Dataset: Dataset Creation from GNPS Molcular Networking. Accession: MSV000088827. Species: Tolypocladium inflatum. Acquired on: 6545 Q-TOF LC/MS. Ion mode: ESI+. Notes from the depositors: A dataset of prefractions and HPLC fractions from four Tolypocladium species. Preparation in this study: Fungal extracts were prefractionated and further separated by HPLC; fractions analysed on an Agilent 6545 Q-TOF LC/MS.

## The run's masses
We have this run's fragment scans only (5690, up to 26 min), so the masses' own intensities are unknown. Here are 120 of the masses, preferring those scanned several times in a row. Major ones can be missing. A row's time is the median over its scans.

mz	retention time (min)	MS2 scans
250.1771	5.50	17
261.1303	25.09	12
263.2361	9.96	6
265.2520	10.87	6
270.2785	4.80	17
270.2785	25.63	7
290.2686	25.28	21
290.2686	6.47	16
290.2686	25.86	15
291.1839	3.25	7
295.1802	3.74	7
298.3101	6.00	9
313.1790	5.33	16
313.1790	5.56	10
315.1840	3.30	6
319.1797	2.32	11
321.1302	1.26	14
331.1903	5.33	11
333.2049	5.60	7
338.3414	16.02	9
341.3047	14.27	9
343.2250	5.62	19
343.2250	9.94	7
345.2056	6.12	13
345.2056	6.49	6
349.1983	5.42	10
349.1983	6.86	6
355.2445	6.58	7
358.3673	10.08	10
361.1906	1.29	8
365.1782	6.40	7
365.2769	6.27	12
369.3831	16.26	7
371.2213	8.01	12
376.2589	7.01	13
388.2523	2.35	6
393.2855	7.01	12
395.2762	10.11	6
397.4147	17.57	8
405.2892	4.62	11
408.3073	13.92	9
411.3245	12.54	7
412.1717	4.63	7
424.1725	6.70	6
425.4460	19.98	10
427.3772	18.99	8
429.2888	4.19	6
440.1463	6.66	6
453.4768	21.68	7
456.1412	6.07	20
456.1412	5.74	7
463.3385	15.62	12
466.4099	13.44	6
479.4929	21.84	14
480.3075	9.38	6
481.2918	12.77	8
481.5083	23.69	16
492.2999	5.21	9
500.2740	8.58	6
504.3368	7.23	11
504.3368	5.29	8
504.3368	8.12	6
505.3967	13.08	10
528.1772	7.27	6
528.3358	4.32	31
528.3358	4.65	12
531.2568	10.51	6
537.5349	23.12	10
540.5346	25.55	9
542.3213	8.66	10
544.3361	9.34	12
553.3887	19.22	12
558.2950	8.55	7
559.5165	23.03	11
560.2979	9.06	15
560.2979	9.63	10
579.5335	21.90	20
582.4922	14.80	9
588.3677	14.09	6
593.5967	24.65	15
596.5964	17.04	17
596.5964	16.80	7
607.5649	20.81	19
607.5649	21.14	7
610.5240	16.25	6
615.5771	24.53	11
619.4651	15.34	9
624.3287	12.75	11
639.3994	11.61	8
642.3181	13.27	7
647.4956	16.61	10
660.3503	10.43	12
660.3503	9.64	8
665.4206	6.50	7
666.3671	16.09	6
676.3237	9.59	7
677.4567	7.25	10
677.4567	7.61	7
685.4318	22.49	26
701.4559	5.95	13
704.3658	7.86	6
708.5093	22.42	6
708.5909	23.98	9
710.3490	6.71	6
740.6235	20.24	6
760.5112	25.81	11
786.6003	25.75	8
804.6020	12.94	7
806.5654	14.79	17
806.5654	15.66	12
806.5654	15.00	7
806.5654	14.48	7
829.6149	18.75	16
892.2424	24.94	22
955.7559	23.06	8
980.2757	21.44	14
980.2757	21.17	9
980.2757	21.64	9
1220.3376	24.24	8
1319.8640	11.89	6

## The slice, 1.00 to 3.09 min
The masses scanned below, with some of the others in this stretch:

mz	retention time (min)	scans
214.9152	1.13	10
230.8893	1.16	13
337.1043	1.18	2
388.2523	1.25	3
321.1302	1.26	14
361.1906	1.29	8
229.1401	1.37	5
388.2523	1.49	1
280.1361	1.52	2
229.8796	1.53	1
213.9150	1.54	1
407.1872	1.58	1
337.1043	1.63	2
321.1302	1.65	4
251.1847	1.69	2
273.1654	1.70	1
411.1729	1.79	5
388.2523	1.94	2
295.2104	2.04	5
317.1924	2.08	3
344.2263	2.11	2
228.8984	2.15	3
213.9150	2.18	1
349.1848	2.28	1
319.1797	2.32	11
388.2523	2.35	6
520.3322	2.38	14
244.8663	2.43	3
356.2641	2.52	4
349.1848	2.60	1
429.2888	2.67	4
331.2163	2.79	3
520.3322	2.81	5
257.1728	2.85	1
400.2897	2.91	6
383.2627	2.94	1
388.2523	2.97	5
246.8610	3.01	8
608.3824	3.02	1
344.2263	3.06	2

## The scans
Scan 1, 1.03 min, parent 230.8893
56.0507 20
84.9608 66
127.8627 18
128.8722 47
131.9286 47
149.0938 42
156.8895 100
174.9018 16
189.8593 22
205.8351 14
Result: Likely inorganic or metal-containing ion.

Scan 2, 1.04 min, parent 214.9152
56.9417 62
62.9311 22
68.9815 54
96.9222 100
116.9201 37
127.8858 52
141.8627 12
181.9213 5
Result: Likely inorganic or metal-containing ion.

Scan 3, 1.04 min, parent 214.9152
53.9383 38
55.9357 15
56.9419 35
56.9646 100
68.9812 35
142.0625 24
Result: Likely inorganic or metal-containing ion.

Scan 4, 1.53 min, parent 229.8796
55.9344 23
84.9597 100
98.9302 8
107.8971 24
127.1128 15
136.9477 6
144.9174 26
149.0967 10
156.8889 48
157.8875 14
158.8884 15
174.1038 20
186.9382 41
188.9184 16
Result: Likely inorganic or metal-containing ion.

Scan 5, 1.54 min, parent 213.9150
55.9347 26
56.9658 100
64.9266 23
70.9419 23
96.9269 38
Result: Likely inorganic or metal-containing ion.

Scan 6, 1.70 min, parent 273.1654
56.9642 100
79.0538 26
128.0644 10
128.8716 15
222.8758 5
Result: Tentative composition C12H26NaO5+. This ion alone may not settle the call. Some main peaks are unassigned, so the spectrum may be mixed.

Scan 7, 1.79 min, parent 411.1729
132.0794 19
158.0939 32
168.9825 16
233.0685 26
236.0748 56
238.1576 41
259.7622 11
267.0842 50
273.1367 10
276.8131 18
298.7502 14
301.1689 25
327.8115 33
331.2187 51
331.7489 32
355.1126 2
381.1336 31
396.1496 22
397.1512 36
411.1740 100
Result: Neutral losses: SO3 to 331.2187. Ranked ion formulas (unconfirmed): C23H27N2O3S+, score 0.34. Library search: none.

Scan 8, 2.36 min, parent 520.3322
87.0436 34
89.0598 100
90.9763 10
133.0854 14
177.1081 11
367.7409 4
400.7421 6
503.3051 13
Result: Best structure, with high confidence: undecaethylene glycol, OCCOCCOCCOCCOCCOCCOCCOCCOCCOCCOCCO (C22H46O12, [M+NH4]+). Class: Organooxygen compounds.
Ranked candidates for C22H46O12 [M+NH4]+:
undecaethylene glycol, OCCOCCOCCOCCOCCOCCOCCOCCOCCOCCOCCO: 0.93
not listed: 0.07
Annotated peaks:
87.0436 = C4H7O2+
89.0598 = C4H9O2+
133.0854 = C6H13O3+
503.3051 = C22H47O12+ (loss of NH3)

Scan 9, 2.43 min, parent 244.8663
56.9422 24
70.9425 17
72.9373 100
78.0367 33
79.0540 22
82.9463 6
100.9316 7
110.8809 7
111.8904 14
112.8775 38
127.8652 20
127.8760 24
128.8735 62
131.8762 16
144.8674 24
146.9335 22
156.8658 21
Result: Likely inorganic or metal-containing ion.

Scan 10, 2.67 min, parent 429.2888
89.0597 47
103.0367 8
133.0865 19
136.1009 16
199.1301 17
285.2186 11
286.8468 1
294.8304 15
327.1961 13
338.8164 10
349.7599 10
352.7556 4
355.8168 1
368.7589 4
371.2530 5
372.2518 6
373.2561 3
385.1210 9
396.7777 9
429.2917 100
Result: By mass alone: 133.0865 C6H13O3+, 89.0597 C4H9O2+. Commonly read as 133.0865 (polyethylene glycol unit), 89.0597 (polyethylene glycol unit), though other structures fit. No confident formula. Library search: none.

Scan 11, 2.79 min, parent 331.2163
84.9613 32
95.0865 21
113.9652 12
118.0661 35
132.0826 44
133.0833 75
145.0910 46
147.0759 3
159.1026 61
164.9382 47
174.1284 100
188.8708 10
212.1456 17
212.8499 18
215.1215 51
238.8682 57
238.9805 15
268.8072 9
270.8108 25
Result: Tentative composition C23H27N2+. This scan alone may not settle the call. Some main peaks are unassigned, so the spectrum may be mixed.

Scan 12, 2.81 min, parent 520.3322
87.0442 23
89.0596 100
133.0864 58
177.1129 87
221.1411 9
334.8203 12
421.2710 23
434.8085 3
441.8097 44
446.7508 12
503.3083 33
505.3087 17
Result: Formula C22H46O12, ion [M+NH4]+. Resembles undecaethylene glycol (OCCOCCOCCOCCOCCOCCOCCOCCOCCOCCOCCO) but not peak for peak; possibly an isomer.
Annotated peaks:
87.0442 = C4H7O2+
89.0596 = C4H9O2+
133.0864 = C6H13O3+
177.1129 = C8H17O4+
503.3083 = C22H47O12+ (loss of NH3)

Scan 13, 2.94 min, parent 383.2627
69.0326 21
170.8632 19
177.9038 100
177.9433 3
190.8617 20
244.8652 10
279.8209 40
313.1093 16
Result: Tentative composition C18H39O8+. This ion alone may not settle the call. Some main peaks are unassigned, so the spectrum may be mixed.

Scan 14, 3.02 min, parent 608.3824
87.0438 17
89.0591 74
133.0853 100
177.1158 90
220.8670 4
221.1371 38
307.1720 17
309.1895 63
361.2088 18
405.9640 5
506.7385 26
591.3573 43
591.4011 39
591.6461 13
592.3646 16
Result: Composition C26H58NO14+; not identified further.
Annotated peaks:
87.0438 = C4H7O2+
89.0591 = C4H9O2+
133.0853 = C6H13O3+
177.1158 = C11H15NO+•
591.3573 = C26H55O14+ (loss of NH3)

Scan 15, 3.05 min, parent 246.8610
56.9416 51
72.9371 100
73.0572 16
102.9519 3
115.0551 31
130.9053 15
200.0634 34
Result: Likely inorganic or metal-containing ion.

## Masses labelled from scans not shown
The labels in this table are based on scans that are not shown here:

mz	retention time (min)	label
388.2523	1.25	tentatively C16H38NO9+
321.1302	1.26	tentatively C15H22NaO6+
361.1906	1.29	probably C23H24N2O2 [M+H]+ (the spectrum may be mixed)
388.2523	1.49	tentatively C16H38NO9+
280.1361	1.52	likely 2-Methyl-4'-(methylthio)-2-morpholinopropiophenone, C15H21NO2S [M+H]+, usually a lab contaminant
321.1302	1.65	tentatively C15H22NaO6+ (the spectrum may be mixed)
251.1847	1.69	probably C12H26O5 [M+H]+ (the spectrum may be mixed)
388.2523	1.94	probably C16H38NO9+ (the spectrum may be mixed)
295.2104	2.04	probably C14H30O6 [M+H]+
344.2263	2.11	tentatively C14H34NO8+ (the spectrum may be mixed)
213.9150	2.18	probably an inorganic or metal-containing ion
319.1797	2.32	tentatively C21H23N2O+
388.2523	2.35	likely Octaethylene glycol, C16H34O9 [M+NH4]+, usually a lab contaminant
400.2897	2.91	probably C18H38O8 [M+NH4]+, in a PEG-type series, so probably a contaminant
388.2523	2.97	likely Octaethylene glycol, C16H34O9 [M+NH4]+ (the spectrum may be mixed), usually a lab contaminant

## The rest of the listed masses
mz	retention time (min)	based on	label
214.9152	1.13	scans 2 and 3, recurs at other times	probably an inorganic or metal-containing ion (perhaps background, or a peak's tail)
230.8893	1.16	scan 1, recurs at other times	probably an inorganic or metal-containing ion (perhaps background, or a peak's tail)
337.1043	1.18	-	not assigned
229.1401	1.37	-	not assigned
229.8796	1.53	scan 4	probably an inorganic or metal-containing ion
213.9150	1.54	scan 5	probably an inorganic or metal-containing ion
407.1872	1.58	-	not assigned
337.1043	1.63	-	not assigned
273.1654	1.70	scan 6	tentatively C12H26NaO5+ (the spectrum may be mixed)
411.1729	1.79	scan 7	not assigned
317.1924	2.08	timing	probably [M+Na]+ of the molecule that gives 295.2104 (C14H30O6)
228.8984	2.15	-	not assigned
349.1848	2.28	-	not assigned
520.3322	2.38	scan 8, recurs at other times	undecaethylene glycol, C22H46O12 [M+NH4]+, usually a lab contaminant (perhaps background, or a peak's tail)
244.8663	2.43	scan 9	probably an inorganic or metal-containing ion
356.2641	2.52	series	likely a PEG-type polymer or detergent, in a series 44.026 Da apart in neutral mass
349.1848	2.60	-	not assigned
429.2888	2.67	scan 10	not assigned
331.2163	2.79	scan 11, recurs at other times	tentatively C23H27N2+ (the spectrum may be mixed) (perhaps background, or a peak's tail)
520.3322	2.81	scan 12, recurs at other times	tentatively undecaethylene glycol or an isomer, C22H46O12 [M+NH4]+, usually a lab contaminant (perhaps background, or a peak's tail)
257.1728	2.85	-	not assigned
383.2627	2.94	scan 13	tentatively C18H39O8+ (the spectrum may be mixed)
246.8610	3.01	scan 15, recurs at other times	probably an inorganic or metal-containing ion (perhaps background, or a peak's tail)
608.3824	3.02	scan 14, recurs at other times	C26H58NO14+ (perhaps background, or a peak's tail)
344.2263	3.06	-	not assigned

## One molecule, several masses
- At 2.04 min, 2 masses probably come from one molecule, C14H30O6: 295.2104 [M+H]+ and 317.1924 [M+Na]+.